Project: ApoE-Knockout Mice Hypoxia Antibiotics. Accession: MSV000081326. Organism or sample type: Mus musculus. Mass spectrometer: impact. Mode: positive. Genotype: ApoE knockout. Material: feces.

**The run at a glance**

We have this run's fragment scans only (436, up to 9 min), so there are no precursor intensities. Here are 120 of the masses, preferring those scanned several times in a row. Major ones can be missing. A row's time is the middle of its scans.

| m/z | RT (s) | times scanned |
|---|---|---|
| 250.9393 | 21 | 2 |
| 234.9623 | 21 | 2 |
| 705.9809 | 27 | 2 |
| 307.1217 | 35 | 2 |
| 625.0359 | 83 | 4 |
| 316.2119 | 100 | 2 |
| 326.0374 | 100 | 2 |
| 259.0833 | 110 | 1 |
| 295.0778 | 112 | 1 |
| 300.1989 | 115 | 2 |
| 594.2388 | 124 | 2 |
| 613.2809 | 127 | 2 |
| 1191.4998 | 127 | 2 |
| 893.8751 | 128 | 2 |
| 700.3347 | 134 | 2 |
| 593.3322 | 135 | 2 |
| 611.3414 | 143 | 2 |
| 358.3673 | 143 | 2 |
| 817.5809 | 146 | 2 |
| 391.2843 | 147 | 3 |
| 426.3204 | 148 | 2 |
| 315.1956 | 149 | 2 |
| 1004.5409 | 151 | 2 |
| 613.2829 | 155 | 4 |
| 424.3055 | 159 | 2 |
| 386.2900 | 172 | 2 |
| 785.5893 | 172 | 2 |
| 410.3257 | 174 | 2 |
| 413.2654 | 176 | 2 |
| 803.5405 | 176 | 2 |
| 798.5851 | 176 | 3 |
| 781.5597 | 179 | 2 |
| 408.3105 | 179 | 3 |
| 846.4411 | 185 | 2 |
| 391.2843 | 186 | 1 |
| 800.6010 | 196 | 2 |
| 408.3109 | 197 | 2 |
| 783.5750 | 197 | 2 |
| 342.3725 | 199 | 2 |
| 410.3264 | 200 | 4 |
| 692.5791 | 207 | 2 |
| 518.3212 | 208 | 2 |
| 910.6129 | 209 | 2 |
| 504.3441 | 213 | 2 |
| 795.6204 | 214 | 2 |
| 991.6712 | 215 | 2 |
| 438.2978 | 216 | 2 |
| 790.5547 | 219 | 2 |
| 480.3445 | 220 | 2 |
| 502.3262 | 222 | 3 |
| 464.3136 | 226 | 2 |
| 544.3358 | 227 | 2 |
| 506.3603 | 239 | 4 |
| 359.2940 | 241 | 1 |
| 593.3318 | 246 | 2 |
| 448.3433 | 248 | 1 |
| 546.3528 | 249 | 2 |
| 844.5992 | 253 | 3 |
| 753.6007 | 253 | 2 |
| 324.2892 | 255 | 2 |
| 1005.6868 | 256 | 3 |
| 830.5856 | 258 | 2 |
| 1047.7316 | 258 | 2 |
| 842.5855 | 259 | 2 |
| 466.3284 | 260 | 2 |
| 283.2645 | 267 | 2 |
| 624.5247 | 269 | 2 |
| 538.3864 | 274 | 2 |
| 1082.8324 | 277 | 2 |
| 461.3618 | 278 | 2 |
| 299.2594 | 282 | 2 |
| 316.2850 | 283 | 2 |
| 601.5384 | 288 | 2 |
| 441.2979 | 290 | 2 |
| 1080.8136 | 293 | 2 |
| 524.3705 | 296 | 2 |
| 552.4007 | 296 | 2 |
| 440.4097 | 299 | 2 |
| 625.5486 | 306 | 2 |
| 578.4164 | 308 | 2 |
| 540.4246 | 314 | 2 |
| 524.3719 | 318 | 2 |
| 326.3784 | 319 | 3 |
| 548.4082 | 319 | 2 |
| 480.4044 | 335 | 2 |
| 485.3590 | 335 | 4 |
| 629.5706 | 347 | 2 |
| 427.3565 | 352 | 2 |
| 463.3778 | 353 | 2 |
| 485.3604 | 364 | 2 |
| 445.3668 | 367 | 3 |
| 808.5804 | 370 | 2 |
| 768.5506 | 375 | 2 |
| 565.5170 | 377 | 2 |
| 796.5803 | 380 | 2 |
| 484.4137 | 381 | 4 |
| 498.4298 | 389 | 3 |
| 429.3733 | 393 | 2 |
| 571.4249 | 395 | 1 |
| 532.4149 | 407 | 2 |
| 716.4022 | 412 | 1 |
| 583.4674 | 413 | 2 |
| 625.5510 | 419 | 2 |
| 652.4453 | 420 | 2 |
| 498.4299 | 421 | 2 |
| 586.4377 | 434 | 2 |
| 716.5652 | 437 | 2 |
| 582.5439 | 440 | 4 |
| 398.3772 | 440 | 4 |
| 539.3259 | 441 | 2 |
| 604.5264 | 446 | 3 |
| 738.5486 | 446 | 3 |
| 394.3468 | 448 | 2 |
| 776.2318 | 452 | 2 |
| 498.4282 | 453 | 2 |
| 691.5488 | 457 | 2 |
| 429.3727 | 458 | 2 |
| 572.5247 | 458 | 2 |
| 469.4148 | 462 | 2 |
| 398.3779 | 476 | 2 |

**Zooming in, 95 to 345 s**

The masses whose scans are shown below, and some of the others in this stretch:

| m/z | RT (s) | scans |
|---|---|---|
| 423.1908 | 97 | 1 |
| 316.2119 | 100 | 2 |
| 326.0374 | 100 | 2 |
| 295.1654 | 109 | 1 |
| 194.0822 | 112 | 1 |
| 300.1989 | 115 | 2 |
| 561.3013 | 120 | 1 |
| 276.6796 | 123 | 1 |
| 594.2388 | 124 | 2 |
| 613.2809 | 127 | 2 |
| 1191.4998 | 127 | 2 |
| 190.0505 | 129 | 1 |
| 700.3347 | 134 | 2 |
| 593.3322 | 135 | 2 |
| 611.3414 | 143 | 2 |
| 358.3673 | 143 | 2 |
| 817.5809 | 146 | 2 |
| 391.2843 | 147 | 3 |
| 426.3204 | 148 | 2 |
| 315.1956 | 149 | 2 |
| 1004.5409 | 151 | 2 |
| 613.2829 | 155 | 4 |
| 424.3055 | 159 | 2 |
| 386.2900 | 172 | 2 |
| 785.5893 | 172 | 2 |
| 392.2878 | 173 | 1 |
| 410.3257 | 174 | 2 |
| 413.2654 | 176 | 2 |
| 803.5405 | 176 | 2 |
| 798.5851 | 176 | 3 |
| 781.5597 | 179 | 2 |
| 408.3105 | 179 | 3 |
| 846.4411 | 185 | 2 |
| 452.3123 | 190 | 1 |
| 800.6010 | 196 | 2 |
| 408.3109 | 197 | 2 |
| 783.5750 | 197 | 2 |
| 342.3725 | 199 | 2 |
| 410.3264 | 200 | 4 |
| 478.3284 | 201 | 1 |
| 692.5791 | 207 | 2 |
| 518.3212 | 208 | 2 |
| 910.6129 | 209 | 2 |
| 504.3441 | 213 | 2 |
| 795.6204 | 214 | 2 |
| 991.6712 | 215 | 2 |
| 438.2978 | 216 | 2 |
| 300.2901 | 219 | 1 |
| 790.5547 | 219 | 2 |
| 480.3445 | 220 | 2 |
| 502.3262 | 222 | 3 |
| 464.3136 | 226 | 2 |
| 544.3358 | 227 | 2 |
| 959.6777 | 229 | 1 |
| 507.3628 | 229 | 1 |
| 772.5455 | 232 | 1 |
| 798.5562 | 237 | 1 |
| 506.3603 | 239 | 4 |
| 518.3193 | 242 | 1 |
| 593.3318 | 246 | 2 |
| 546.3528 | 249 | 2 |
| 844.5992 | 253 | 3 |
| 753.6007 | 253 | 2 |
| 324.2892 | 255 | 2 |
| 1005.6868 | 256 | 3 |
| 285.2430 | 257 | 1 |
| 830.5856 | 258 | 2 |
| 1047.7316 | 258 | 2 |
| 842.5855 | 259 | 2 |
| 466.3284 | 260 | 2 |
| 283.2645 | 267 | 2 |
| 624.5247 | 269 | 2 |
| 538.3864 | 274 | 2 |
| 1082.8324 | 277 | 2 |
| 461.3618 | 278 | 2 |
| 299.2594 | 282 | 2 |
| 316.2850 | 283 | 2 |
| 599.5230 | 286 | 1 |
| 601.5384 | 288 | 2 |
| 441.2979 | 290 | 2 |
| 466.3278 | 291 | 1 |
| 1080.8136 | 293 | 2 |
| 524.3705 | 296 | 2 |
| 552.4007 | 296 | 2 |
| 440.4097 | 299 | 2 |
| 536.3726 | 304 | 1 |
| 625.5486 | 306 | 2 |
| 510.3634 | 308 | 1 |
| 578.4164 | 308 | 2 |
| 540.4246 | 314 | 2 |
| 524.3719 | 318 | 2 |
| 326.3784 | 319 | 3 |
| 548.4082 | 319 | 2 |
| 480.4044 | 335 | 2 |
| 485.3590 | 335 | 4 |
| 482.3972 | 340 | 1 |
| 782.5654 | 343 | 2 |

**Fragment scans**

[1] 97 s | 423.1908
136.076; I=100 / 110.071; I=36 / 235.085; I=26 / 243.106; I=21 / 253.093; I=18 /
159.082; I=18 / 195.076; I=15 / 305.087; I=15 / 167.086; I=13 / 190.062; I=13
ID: Unknown.

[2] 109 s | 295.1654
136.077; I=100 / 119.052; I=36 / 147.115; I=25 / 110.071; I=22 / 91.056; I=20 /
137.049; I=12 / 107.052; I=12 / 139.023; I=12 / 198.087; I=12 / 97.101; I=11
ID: Likely formula C15H22N2O4 ([M+H]+, ion C15H23N2O4+).

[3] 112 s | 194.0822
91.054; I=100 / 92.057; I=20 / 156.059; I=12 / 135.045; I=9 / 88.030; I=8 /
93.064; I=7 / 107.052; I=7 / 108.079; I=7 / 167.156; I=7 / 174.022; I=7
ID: Composition C10H12NO3+; not identified further. A better scan would help confirm this.

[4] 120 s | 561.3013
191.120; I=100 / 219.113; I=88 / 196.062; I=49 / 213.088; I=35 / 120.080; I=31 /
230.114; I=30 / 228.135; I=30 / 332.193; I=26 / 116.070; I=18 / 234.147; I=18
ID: Small ions: 116.070 C5H10NO2+.

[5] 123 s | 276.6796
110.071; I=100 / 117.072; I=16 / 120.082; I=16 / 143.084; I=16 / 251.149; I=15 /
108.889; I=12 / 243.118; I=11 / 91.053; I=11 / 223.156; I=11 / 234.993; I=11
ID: Not annotated.

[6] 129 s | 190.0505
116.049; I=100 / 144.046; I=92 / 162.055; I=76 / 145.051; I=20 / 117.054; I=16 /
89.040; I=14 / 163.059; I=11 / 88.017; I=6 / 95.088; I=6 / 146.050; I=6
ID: Precursor loses CH2O2 to 144.046. Likely Kynurenic acid, O=C(O)c1cc(=O)c2ccccc2[nH]1 (C10H7NO3, [M+H]+). Class: Quinolines and derivatives.
Structure candidates for C10H7NO3 [M+H]+, most likely first: Kynurenic acid, O=C(O)c1cc(=O)c2ccccc2[nH]1: 75%; 8-hydroxy-2-quinolinecarboxylic acid, O=C(O)c1ccc2cccc(O)c2n1: 5%; something else: 20%

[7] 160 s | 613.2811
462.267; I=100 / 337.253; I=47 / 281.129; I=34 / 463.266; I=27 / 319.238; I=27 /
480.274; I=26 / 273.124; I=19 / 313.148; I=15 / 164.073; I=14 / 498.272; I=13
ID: Best ion formula, uncertain: C26H49N2O10S2+.
Structure candidates for C26H45NO10S2 [M+NH4]+, most likely first: 3-Sulfocholyltaurine, CC(CCC(=O)NCCS(=O)(=O)O)C1CCC2C3C(O)CC4CC(OS(=O)(=O)O)CCC4(C)C3CC(O)C12C: 23%; CC(CCC(=O)NCCS(=O)(=O)O)C1CCC2C3C(OS(=O)(=O)O)CC4CC(O)CCC4(C)C3CC(O)C12C: 6%; CC(CCC(=O)NCCS(=O)(=O)O)C1CCC2C3C(OS(=O)(=O)O)C(O)C4CC(O)CCC4(C)C3CCC12C: 3%; something else: 68%

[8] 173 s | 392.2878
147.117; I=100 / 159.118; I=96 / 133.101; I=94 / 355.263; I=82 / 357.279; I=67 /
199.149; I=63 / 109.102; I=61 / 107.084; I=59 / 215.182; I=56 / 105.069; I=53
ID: [M+H]+ of C24H38O4; probably 12-Ketolithocholic acid, CC(CCC(=O)O)C1CCC2C3CCC4CC(O)CCC4(C)C3CC(=O)C12C or a near isomer. Class: Steroids and steroid derivatives. What was isolated is the M+1 isotope of that ion.

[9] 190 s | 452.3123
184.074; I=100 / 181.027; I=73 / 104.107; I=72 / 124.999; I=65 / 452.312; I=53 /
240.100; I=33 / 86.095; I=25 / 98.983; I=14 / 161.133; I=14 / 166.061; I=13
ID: Tentatively the lipid LPC O-14:1 (C22H46NO6P, [M+H]+).

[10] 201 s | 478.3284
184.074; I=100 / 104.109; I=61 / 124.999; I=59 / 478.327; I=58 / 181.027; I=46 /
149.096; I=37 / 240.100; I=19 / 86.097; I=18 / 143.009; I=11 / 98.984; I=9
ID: Tentatively the lipid LPC O-16:2 (C24H48NO6P, [M+H]+).

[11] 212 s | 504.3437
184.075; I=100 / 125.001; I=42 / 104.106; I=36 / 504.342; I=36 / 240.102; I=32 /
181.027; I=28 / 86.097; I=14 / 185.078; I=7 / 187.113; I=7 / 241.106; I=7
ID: Peaks explained: 181.027 C5H10O5P+, 125.001 C2H6O4P+, 104.106 C5H14NO+, 86.097 C5H12N+. Tentatively the lipid LPC O-18:3 (C26H50NO6P, [M+H]+).

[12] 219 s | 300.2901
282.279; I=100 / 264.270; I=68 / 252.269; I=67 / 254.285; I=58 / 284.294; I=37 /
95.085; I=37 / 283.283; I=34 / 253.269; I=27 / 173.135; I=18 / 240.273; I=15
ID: Precursor loses 2 H2O to 264.270, CH2O2 to 254.285. Fragment formulas: 282.279 C18H36NO+, 264.270 C18H34N+, 254.285 C17H36N+, 252.269 C17H34N+. Likely formula C18H37NO2 ([M+H]+, ion C18H38NO2+).

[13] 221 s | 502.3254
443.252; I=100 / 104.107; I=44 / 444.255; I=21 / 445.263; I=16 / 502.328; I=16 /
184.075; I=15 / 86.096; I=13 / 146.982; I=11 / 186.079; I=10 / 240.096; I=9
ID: Precursor loses C3H9N to 443.252. Tentatively the lipid LPC O-16:1 (C24H50NO6P, [M+Na]+).

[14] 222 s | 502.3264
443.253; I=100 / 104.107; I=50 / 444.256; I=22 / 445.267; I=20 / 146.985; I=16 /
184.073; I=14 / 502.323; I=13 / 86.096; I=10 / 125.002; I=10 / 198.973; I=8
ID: Precursor loses C3H9N to 443.253. Tentatively the lipid LPC O-16:1 (C24H50NO6P, [M+Na]+).

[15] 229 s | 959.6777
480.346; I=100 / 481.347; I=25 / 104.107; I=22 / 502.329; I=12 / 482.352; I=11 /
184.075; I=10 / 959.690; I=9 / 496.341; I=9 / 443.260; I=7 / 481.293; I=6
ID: Best ion formula, uncertain: C48H101N2O12P2+.

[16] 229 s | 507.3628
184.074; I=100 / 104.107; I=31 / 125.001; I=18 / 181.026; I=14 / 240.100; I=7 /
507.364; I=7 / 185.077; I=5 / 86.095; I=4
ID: Likely the lipid LPC O-18:2 (C26H52NO6P, [M+H]+). What was isolated is the M+1 isotope of that ion.

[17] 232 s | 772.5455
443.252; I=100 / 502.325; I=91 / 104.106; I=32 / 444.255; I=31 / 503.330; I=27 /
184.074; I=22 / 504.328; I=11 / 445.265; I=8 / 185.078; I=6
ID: Best ion formula, uncertain: C42H79NO9P+. A better scan would help confirm this.

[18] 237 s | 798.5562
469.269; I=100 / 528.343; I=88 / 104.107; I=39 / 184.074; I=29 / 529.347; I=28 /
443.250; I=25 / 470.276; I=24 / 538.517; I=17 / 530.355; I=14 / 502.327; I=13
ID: Best ion formula, uncertain: C40H81NO12P+. A better scan would help confirm this.

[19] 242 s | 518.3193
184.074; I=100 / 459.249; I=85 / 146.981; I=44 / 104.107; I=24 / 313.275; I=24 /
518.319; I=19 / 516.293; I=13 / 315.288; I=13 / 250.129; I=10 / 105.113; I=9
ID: Precursor loses C3H9N to 459.249. Fragments: 459.249 C21H41NaO7P+, 146.981 C2H5NaO4P+. Best ion formula, uncertain: C24H50NNaO7P+.

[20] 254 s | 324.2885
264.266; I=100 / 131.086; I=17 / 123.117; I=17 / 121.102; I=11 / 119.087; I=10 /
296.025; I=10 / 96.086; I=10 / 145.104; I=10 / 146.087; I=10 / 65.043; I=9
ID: Peaks explained: 131.086 C10H11+, 123.117 C9H15+. Best ion formula, uncertain: C20H38NO2+. Some main peaks are unassigned, so the spectrum may be mixed.

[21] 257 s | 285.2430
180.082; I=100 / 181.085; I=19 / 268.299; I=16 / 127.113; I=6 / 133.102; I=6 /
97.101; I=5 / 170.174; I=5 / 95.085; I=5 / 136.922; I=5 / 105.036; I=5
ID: Small ions: 127.113 C8H15O+, 97.101 C7H13+.

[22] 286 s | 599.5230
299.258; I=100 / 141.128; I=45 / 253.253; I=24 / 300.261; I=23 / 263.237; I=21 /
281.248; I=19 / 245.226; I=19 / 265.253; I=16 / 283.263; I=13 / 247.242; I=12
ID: Tentative formulas, best first: C36H71O6+, score 0.74. If right, neutral C36H70O6, [M+H]+.

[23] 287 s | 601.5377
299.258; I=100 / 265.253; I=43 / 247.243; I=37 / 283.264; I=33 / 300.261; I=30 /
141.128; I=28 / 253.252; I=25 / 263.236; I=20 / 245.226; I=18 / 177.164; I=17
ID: Assigned ions: 299.258 C18H35O3+, 283.264 C18H35O2+, 265.253 C18H33O+, 253.252 C17H33O+, 247.243 C18H31+, 141.128 C9H17O+. Best ion formula, uncertain: C36H73O6+.

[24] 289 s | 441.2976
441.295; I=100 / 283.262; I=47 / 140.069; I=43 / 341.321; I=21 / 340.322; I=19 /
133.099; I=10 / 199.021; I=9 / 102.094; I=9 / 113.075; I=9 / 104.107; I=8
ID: Composition C26H42NaO4+; not identified further. This ion alone may not settle the call.

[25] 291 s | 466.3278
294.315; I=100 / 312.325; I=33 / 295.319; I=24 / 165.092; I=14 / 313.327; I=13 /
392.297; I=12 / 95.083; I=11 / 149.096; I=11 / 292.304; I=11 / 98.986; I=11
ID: Tentatively the lipid LPE O-18:1 (C23H48NO6P, [M+H]+).

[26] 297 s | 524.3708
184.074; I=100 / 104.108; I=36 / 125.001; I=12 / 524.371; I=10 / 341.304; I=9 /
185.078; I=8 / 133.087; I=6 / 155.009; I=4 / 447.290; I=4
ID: [M+H]+ of LPC 18:0, C26H54NO7P (rule-based lipid annotation).

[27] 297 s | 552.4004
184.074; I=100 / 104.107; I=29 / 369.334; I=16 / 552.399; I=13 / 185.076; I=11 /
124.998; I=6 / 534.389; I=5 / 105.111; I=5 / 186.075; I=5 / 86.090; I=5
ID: Fragment formulas: 184.074 C5H15NO4P+, 104.107 C5H14NO+. LPC 20:0, C28H58NO7P, [M+H]+; lysophosphatidylcholine by its class-specific fragments.

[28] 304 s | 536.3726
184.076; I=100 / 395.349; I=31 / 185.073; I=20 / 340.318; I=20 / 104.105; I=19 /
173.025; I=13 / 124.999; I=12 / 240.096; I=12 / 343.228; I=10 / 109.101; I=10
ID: Assigned ions: 343.228 C15H36O6P+, 184.076 C12H10NO+, 124.999 C2H6O4P+. Best ion formula, uncertain: C27H55NO7P+. Class: Glycerophospholipids.

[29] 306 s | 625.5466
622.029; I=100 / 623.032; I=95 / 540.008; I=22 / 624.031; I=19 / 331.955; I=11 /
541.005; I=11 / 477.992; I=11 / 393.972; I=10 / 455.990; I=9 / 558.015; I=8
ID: Composition C37H73N2O5+; not identified further. A better scan would help confirm this. Some main peaks are unassigned, so the spectrum may be mixed.

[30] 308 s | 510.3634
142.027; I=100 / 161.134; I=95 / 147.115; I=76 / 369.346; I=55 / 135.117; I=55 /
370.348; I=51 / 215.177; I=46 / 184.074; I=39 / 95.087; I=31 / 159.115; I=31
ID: Precursor loses C2H8NO4P to 369.346. Small ions: 95.087 C7H11+.

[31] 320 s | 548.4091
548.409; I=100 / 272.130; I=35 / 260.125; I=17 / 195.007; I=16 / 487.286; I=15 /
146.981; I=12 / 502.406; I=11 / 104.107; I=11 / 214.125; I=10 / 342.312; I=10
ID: Precursor loses CH2O2 to 502.406. Best ion formula, uncertain: C29H59NO6P+. A better scan would help confirm this.

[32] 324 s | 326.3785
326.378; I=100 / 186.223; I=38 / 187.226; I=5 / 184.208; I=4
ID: Assigned product ions: 186.223 C12H28N+, 184.208 C12H26N+. [M]+ of C22H48N: Didecyl-dimethylammonium, CCCCCCCCCC[N+](C)(C)CCCCCCCCCC, or an isomer much like it. Class: Organonitrogen compounds.
Structure candidates for C22H48N [M]+, most likely first: Didecyl-dimethylammonium, CCCCCCCCCC[N+](C)(C)CCCCCCCCCC: 48%; something else: 52%

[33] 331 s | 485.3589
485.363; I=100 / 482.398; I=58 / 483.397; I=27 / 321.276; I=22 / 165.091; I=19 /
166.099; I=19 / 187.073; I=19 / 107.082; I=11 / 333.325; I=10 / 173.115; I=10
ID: Best ion formula, uncertain: C29H50NaO4+. This ion alone may not settle the call.

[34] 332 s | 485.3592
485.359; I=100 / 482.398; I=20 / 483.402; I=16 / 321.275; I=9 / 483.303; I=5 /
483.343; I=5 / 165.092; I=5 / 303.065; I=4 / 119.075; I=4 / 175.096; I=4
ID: Composition C29H50NaO4+; not identified further. This ion alone may not settle the call.

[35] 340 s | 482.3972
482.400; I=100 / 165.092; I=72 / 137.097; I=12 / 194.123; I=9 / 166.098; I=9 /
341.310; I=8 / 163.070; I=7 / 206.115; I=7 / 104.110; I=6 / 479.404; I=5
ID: No annotation.

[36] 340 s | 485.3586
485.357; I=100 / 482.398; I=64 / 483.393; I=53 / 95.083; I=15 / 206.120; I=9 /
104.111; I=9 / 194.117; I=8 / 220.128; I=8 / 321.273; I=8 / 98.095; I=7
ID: Best ion formula, uncertain: C29H50NaO4+. This ion alone may not settle the call.

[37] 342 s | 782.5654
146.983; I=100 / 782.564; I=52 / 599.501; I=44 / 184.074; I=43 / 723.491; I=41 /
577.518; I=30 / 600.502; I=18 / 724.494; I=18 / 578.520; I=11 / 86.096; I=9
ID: Likely formula C42H82NO8P ([M+Na]+, ion C42H82NNaO8P+).

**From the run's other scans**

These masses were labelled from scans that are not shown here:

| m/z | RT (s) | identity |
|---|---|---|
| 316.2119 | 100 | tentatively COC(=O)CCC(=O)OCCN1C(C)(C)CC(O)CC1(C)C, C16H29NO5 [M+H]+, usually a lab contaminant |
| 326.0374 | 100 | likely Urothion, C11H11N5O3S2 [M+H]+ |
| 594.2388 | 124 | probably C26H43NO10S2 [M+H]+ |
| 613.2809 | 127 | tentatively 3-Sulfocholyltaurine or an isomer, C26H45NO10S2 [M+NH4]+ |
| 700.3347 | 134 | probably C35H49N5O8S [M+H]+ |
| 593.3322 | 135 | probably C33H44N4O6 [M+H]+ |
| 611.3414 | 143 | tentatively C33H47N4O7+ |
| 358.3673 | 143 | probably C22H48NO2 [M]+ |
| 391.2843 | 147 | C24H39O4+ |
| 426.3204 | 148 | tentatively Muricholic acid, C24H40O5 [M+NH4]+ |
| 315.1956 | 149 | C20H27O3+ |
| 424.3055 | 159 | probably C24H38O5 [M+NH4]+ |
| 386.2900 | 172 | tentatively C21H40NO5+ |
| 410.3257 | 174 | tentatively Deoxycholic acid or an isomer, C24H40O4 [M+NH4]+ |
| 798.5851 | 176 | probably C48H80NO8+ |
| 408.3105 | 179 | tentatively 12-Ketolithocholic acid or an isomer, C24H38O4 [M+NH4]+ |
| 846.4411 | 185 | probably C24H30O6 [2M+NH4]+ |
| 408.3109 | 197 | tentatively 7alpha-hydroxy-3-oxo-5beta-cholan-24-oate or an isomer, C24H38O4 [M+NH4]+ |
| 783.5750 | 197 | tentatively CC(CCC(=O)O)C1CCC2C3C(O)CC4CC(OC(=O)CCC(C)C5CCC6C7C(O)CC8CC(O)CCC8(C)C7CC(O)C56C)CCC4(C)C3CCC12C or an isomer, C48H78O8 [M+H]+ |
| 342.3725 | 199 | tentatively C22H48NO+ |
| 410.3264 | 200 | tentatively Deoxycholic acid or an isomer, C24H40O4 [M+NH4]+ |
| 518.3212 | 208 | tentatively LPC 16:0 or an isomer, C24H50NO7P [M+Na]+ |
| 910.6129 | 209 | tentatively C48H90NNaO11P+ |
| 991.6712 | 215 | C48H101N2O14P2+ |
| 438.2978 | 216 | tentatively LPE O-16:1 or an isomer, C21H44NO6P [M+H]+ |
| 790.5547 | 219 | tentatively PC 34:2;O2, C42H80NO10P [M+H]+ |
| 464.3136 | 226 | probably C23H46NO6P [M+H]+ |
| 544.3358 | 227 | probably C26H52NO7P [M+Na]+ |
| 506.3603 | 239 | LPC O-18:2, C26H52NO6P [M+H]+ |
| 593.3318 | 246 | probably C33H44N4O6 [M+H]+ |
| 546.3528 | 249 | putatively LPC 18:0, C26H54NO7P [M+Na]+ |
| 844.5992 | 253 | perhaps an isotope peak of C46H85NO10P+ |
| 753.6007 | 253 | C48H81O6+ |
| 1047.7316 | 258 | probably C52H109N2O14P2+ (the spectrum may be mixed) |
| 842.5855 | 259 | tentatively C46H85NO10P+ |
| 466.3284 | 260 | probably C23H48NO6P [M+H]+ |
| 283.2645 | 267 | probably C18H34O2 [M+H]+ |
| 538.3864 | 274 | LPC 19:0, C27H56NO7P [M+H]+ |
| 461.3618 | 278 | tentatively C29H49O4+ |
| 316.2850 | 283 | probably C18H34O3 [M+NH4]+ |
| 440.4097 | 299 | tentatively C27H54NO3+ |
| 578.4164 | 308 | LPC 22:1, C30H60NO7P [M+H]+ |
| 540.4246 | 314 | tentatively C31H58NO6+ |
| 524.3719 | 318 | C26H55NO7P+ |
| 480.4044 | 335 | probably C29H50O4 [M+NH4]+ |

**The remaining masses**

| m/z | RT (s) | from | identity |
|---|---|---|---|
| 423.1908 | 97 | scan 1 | not assigned |
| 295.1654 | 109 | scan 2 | probably C15H22N2O4 [M+H]+ |
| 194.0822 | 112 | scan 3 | probably C10H12NO3+ |
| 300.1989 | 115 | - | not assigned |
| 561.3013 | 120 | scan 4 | not assigned |
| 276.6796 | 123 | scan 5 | not assigned |
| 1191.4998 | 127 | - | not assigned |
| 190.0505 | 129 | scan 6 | likely Kynurenic acid, C10H7NO3 [M+H]+ |
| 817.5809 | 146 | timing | probably [2M+H]+ of the molecule that gives 426.3204 (tentatively Muricholic acid) |
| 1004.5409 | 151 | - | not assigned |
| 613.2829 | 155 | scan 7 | tentatively C26H49N2O10S2+ |
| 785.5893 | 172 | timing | probably [2M+H]+ of the molecule that gives 410.3257 (tentatively Deoxycholic acid or an isomer) |
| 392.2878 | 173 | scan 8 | perhaps an isotope peak of C24H39O4+ |
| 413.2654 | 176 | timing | probably [M+Na]+ of the molecule that gives 408.3105 (tentatively 12-Ketolithocholic acid or an isomer) |
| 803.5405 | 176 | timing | probably [2M+Na]+ of the molecule that gives 408.3105 (tentatively 12-Ketolithocholic acid or an isomer) |
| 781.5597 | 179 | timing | probably [2M+H]+ of the molecule that gives 408.3105 (tentatively 12-Ketolithocholic acid or an isomer) |
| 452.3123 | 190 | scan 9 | tentatively LPC O-14:1, C22H46NO6P [M+H]+ |
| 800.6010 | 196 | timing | probably [M+NH4]+ of the molecule that gives 783.5750 (C48H78O8) |
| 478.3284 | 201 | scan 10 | tentatively LPC O-16:2, C24H48NO6P [M+H]+ |
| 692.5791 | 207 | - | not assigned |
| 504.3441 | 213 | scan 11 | tentatively LPC O-18:3, C26H50NO6P [M+H]+ |
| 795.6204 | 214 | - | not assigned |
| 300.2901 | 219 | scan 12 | probably C18H37NO2 [M+H]+ |
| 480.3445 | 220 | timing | probably [M+H]+ of the molecule that gives 502.3262 (tentatively LPC O-16:1) |
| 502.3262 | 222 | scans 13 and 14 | tentatively LPC O-16:1, C24H50NO6P [M+Na]+ |
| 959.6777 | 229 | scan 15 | tentatively C48H101N2O12P2+ |
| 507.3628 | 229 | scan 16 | perhaps an isotope peak of C26H53NO6P+ |
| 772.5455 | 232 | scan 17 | tentatively C42H79NO9P+ |
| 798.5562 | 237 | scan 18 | tentatively C40H81NO12P+ |
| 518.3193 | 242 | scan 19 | tentatively C24H50NNaO7P+ |
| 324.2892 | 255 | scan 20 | tentatively C20H38NO2+ (the spectrum may be mixed) |
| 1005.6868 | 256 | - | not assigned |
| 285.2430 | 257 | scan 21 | not assigned |
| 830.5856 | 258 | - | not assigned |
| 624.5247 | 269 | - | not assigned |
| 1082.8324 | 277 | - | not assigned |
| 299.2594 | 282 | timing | probably [M+H]+ of the molecule that gives 316.2850 (C18H34O3) |
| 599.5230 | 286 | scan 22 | not assigned |
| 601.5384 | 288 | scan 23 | tentatively C36H73O6+ |
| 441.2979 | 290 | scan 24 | probably C26H42NaO4+ |
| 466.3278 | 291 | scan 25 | tentatively LPE O-18:1, C23H48NO6P [M+H]+ |
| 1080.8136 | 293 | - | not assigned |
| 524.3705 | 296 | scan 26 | LPC 18:0, C26H54NO7P [M+H]+ |
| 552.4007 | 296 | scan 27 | LPC 20:0, C28H58NO7P [M+H]+ |
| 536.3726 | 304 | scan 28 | tentatively C27H55NO7P+ |
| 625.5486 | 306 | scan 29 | probably C37H73N2O5+ (the spectrum may be mixed) |
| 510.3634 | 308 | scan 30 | not assigned |
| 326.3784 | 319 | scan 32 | Didecyl-dimethylammonium or an isomer, C22H48N [M]+, usually a lab contaminant |
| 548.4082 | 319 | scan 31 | tentatively C29H59NO6P+ |
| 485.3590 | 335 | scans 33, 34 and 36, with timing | probably [M+Na]+ of the molecule that gives 480.4044 (C29H50O4) |
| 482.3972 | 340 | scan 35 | not assigned |
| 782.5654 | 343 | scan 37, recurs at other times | probably C42H82NO8P [M+Na]+ (perhaps background, or a peak's tail) |

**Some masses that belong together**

- At 148 s, 2 masses probably come from one molecule, tentatively Muricholic acid (C24H40O5): 426.3204 [M+NH4]+ and 817.5809 [2M+H]+.
- At 174 s, 2 masses probably come from one molecule, tentatively Deoxycholic acid or an isomer (C24H40O4): 410.3257 [M+NH4]+ and 785.5893 [2M+H]+.
- At 179 s, 4 masses probably come from one molecule, tentatively 12-Ketolithocholic acid or an isomer (C24H38O4): 408.3105 [M+NH4]+, 413.2654 [M+Na]+, 781.5597 [2M+H]+ and 803.5405 [2M+Na]+.
- At 197 s, 2 masses probably come from one molecule, tentatively CC(CCC(=O)O)C1CCC2C3C(O)CC4CC(OC(=O)CCC(C)C5CCC6C7C(O)CC8CC(O)CCC8(C)C7CC(O)C56C)CCC4(C)C3CCC12C or an isomer (C48H78O8): 783.5750 [M+H]+ and 800.6010 [M+NH4]+.
- At 222 s, 2 masses probably come from one molecule, tentatively LPC O-16:1 (C24H50NO6P): 502.3262 [M+Na]+ and 480.3445 [M+H]+.
- At 283 s, 2 masses probably come from one molecule, C18H34O3: 316.2850 [M+NH4]+ and 299.2594 [M+H]+.
- At 335 s, 2 masses probably come from one molecule, C29H50O4: 480.4044 [M+NH4]+ and 485.3590 [M+Na]+.